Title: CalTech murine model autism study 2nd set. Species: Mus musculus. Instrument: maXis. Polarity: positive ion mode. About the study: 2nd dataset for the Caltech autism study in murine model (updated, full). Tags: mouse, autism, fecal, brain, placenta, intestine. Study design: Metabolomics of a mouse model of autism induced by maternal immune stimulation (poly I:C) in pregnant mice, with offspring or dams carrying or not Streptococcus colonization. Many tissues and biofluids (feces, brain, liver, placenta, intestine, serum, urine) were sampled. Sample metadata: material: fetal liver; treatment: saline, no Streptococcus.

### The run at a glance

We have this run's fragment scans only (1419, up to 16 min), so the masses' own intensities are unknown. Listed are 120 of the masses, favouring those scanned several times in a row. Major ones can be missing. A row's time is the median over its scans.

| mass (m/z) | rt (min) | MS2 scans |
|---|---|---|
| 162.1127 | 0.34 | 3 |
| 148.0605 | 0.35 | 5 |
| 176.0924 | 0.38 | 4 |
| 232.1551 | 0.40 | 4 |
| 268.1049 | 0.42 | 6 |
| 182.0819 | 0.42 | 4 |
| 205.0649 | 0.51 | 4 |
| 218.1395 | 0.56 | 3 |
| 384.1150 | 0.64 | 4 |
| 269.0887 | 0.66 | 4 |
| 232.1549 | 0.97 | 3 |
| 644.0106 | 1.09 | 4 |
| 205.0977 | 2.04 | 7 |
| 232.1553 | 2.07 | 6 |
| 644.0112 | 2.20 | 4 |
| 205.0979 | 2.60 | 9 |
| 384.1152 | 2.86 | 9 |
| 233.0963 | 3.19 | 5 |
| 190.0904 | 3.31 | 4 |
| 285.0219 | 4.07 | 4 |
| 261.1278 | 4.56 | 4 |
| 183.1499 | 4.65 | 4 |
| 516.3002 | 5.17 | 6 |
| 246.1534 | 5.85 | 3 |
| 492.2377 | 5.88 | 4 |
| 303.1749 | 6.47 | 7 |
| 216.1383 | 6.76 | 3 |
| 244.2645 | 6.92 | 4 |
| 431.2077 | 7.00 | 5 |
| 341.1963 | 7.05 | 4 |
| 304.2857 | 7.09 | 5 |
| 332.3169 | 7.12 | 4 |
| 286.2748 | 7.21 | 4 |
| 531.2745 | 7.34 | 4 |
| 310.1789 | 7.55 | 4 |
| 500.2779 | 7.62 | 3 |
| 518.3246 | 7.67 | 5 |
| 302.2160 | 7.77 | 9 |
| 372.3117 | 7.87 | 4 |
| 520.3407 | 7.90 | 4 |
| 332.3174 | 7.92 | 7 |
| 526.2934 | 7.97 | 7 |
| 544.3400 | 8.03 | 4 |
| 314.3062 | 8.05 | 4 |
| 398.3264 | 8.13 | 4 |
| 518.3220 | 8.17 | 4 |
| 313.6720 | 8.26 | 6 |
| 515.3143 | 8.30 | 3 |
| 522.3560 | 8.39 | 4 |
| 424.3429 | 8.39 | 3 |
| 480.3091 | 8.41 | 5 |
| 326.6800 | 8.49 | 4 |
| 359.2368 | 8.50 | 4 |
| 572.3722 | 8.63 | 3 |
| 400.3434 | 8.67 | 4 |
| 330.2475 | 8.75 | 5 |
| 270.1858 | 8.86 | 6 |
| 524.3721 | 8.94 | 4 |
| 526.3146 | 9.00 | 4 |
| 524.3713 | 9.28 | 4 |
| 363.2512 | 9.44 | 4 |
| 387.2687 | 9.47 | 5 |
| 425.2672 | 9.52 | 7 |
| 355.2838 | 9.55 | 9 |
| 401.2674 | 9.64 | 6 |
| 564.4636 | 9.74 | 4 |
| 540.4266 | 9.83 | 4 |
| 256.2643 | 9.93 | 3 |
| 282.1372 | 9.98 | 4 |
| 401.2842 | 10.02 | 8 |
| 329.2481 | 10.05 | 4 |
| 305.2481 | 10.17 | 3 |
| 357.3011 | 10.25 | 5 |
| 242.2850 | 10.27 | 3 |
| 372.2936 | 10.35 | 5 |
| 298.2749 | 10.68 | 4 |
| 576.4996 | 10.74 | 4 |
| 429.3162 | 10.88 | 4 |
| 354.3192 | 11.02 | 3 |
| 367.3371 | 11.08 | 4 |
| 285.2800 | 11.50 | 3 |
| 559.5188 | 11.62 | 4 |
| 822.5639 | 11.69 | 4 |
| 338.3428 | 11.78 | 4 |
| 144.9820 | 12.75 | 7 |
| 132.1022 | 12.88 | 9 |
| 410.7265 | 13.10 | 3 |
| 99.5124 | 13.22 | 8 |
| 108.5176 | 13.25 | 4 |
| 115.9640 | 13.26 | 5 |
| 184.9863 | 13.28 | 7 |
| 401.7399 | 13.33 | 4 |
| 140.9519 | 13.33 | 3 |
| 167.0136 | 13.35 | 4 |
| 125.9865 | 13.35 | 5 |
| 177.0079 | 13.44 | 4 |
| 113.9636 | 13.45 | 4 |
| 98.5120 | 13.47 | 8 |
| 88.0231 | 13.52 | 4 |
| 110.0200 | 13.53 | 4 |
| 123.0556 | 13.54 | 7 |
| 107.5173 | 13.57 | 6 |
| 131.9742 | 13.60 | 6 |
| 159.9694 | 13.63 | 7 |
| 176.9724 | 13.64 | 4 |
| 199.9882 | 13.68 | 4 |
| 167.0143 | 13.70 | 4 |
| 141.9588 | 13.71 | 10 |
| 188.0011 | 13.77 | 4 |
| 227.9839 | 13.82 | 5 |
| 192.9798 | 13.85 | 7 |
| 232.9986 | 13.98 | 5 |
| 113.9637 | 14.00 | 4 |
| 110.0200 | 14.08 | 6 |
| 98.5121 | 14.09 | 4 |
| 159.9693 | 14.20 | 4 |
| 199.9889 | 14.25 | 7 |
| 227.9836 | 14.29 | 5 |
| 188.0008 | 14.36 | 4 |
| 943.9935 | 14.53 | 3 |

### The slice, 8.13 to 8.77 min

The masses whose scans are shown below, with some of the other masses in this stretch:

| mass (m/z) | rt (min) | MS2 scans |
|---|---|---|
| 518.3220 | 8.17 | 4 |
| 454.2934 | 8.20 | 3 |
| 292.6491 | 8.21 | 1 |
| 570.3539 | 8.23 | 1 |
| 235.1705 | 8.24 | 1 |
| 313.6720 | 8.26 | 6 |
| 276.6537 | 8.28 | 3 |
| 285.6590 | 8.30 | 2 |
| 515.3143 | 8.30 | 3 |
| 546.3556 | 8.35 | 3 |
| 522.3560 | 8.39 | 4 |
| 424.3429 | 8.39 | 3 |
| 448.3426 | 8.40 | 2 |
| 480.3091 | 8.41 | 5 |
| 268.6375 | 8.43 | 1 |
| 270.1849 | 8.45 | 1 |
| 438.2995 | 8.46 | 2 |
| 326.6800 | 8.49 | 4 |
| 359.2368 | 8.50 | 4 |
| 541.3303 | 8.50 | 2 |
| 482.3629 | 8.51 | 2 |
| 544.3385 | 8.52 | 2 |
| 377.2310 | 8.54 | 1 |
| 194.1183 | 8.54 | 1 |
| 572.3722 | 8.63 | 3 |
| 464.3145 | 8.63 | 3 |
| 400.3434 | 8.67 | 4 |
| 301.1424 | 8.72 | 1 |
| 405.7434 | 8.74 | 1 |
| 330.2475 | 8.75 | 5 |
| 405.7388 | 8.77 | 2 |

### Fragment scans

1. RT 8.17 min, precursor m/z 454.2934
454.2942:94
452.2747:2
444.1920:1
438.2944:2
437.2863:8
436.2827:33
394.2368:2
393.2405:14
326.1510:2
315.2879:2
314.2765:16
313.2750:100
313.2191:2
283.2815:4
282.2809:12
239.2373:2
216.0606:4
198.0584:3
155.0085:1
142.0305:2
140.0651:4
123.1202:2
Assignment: Fragments are those of a lysophosphatidylethanolamine. Mass fits LPE 16:0, C21H44NO7P, as [M+H]+.
Peaks: 454.2942: precursor; 436.2827: C21H43NO6P+ (loss of H2O); 393.2405: C19H38O6P+ (loss of C2H7NO); 313.2750: C19H37O3+; 282.2809: C18H36NO+

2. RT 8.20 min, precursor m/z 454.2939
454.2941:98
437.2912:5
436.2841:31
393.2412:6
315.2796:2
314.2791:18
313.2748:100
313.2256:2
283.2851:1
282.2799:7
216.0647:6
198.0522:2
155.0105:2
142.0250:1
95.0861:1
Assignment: Level 3: LPE 16:0 | C21H44NO7P | [M+H]+.
Peaks: 454.2941: precursor; 436.2841: C21H43NO6P+ (loss of H2O); 393.2412: C19H38O6P+ (loss of C2H7NO); 313.2748: C19H37O3+; 282.2799: C18H36NO+

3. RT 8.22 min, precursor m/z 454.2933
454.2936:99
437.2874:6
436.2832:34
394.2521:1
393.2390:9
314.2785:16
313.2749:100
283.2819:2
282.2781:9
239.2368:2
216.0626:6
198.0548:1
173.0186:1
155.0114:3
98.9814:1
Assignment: LPE 16:0, C21H44NO7P, [M+H]+; lysophosphatidylethanolamine by its class-specific fragments.
Peaks: 454.2936: precursor; 436.2832: C21H43NO6P+ (loss of H2O); 393.2390: C19H38O6P+ (loss of C2H7NO); 313.2749: C19H37O3+; 282.2781: C18H36NO+; 216.0626: C5H15NO6P+

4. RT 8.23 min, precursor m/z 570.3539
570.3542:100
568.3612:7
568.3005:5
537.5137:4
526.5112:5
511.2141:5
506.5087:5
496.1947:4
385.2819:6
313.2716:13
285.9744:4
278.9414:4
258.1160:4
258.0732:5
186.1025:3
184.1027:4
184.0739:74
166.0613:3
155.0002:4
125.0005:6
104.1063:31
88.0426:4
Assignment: lysophosphatidylcholine; LPC 22:5; C30H52NO7P; [M+H]+.
Peaks: 570.3542: precursor; 258.0732: C7H17NO7P+; 184.0739: C5H15NO4P+; 125.0005: C2H6O4P+; 104.1063: C5H14NO+

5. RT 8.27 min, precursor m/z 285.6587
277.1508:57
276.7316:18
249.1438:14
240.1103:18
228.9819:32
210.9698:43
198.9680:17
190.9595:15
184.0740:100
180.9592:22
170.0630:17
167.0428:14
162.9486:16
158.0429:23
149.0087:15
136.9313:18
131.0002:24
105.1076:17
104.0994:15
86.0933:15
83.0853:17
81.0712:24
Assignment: By mass alone: 83.0853 C6H11+, 81.0712 C6H9+.

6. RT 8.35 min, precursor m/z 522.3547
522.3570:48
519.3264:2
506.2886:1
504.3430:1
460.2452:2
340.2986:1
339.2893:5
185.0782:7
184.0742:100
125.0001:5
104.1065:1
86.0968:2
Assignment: The ion is C26H53NO7P+. Estimated probability 1.00. Likely class: Glycerophospholipids.
Peaks: 522.3570: precursor; 339.2893: C21H39O3+; 184.0742: C5H15NO4P+; 125.0001: C2H6O4P+

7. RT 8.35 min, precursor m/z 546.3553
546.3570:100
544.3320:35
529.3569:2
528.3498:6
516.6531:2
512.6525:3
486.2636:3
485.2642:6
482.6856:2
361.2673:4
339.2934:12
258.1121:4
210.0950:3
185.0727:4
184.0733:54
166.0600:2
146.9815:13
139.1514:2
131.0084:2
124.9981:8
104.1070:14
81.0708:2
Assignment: Likely the lipid LPC 20:3 (C28H52NO7P, [M+H]+). Estimated probability 0.75.
Peaks: 546.3570: precursor; 528.3498: C28H51NO6P+ (loss of H2O); 184.0733: C5H15NO4P+; 104.1070: C5H14NO+; 81.0708: C6H9+

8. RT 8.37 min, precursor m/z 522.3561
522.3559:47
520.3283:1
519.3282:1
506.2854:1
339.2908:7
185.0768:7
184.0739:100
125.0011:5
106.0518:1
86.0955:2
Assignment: The ion is C26H53NO7P+. Estimated probability 1.00. Likely class: Glycerophospholipids.
Peaks: 522.3559: precursor; 339.2908: C21H39O3+; 184.0739: C5H15NO4P+; 125.0011: C2H6O4P+

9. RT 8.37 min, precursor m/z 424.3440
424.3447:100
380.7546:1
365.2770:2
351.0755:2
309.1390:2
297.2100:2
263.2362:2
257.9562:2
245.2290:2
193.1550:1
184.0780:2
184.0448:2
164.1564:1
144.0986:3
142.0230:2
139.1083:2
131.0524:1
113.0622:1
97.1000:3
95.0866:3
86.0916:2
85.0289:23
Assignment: The ion is C25H46NO4+. Estimated probability 0.95. Likely class: Fatty Acyls.
Peaks: 424.3447: precursor; 263.2362: C18H31O+; 95.0866: C7H11+; 85.0289: C4H5O2+

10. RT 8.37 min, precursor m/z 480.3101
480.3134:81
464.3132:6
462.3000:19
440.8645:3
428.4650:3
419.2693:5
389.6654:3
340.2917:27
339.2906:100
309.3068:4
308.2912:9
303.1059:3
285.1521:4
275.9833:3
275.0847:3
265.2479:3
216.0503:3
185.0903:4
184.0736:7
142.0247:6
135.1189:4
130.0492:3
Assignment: The ion is C23H47NO7P+. Estimated probability 1.00. Likely class: Glycerophospholipids.
Peaks: 480.3134: precursor; 462.3000: C23H45NO6P+ (loss of H2O); 339.2906: C21H39O3+; 184.0736: C5H15NO4P+

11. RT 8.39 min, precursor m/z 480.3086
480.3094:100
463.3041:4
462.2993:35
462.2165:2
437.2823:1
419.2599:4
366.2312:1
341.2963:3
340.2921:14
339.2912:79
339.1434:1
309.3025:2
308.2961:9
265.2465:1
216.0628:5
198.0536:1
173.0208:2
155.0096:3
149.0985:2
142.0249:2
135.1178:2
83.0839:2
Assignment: lysophosphatidylethanolamine; LPE 18:1; C23H46NO7P; [M+H]+.
Peaks: 480.3094: precursor; 462.2993: C23H45NO6P+ (loss of H2O); 339.2912: C21H39O3+; 308.2961: C20H38NO+; 216.0628: C5H15NO6P+

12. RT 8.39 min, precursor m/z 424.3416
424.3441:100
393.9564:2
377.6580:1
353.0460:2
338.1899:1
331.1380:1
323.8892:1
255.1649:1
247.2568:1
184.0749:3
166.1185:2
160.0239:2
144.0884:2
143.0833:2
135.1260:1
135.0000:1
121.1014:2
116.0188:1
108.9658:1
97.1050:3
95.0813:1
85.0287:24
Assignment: The ion is C25H46NO4+. Estimated probability 0.97. Likely class: Fatty Acyls.
Peaks: 424.3441: precursor; 121.1014: C9H13+; 85.0287: C4H5O2+

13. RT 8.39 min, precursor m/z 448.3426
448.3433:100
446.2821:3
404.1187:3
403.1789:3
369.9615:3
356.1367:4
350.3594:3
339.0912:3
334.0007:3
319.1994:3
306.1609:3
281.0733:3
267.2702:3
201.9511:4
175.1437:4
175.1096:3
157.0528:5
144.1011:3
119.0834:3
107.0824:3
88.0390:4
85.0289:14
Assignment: Ion formula probably C27H46NO4+.

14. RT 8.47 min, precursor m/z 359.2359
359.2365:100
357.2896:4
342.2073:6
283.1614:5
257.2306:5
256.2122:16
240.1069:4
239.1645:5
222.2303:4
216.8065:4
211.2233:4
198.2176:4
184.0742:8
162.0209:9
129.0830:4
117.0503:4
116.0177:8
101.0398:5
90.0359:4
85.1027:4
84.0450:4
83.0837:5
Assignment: By mass alone: 101.0398 C8H5+, 84.0450 C4H6NO+.

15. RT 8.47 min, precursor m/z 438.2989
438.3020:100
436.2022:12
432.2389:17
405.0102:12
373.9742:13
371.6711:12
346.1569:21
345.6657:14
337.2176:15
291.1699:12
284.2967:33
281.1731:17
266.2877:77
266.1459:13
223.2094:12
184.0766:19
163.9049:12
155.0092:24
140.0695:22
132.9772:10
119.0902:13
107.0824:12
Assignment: Ion formula probably C21H45NO6P+.

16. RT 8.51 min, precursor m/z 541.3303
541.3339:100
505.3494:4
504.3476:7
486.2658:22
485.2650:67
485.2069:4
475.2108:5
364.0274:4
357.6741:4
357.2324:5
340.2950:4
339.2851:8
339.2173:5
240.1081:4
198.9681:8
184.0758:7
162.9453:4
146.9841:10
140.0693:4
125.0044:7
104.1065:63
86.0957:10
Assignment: Mass differences fit C4H8 to 485.2650. By mass alone: 104.1065 C5H14NO+, 86.0957 C5H12N+.

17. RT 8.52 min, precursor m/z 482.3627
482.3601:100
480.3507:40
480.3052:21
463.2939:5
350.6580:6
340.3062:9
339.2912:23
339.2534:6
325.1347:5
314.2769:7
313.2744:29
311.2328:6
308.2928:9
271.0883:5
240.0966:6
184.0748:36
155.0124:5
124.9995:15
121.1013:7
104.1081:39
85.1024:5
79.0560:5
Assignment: The ion is C24H53NO6P+. Estimated probability 0.93. Likely class: Glycerophospholipids. A better scan would help confirm this.
Peaks: 482.3601: precursor; 339.2912: C21H39O3+; 313.2744: C19H37O3+; 311.2328: C15H36O4P+; 124.9995: C2H6O4P+; 121.1013: C9H13+; 104.1081: C5H14NO+; 85.1024: C6H13+

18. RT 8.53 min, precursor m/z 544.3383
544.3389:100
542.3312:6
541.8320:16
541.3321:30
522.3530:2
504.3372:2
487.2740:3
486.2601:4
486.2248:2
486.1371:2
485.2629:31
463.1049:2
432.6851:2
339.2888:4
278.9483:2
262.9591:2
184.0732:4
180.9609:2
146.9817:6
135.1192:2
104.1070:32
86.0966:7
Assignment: Ion C26H52NNaO7P+, likely [M+Na]+ of C26H52NO7P; structure open. Estimated probability 0.94. Likely class: Glycerophospholipids.
Peaks: 544.3389: precursor; 486.2601: C22H42NNaO7P+ (loss of C4H10); 485.2629: C23H43NaO7P+ (loss of C3H9N); 146.9817: C2H5NaO4P+; 104.1070: C5H14NO+; 86.0966: C5H12N+

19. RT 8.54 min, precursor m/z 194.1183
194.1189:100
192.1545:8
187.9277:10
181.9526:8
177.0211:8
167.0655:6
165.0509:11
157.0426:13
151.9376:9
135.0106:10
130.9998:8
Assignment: Ion formula probably C11H16NO2+. A better scan would help confirm this.

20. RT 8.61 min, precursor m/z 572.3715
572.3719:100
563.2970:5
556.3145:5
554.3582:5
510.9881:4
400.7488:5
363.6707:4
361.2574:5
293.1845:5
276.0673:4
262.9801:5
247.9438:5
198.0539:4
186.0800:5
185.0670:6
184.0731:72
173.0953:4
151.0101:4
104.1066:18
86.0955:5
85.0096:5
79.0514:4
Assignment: Level 3: LPC 22:4 | C30H54NO7P | [M+H]+.
Peaks: 572.3719: precursor; 554.3582: C30H53NO6P+ (loss of H2O); 184.0731: C5H15NO4P+; 173.0953: C12H13O+; 104.1066: C5H14NO+; 86.0955: C5H12N+

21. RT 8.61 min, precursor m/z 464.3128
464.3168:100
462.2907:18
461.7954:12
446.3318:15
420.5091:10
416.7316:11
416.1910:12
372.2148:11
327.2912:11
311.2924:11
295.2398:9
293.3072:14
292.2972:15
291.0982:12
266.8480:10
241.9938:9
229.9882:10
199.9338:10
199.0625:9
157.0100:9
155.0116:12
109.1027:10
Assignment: Ion formula probably C23H47NO6P+. A better scan would help confirm this.

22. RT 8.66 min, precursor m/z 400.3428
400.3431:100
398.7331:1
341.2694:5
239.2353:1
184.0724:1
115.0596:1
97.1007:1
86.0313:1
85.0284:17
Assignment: The ion is C23H46NO4+. Estimated probability 1.00. Likely class: Fatty Acyls.
Peaks: 400.3431: precursor; 341.2694: C20H37O4+ (loss of C3H9N); 85.0284: C4H5O2+

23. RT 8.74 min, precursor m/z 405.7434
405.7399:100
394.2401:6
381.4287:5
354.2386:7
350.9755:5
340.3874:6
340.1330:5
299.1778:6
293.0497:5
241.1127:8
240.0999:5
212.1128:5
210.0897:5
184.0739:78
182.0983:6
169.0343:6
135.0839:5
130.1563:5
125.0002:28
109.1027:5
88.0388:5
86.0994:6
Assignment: By mass alone: 88.0388 C3H6NO2+.

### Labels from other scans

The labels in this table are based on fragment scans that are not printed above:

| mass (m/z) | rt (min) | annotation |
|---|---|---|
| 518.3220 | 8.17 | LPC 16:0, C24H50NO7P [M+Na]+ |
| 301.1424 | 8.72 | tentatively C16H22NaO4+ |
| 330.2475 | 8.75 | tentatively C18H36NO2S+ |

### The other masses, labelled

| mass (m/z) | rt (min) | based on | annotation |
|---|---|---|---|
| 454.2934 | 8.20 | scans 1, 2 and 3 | LPE 16:0, C21H44NO7P [M+H]+ |
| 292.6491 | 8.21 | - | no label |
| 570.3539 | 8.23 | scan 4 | LPC 22:5, C30H52NO7P [M+H]+ |
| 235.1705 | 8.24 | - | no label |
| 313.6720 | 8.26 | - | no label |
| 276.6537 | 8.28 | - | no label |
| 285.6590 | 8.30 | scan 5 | no label |
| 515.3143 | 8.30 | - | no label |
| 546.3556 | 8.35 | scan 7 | likely LPC 20:3, C28H52NO7P [M+H]+ |
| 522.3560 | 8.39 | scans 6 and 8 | C26H53NO7P+ |
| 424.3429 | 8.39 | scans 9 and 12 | C25H46NO4+ |
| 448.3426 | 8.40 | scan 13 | tentatively C27H46NO4+ |
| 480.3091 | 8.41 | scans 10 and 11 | LPE 18:1, C23H46NO7P [M+H]+ |
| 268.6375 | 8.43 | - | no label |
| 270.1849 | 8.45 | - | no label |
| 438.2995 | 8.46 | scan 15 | tentatively C21H45NO6P+ |
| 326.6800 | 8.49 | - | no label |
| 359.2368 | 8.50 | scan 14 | no label |
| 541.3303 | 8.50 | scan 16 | no label |
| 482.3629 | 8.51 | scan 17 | probably C24H53NO6P+ |
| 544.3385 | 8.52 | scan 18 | probably C26H52NO7P [M+Na]+ |
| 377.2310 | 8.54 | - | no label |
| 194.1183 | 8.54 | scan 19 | tentatively C11H16NO2+ |
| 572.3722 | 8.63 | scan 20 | LPC 22:4, C30H54NO7P [M+H]+ |
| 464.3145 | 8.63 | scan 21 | tentatively C23H47NO6P+ |
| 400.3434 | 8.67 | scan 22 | C23H46NO4+ |
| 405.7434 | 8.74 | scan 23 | no label |
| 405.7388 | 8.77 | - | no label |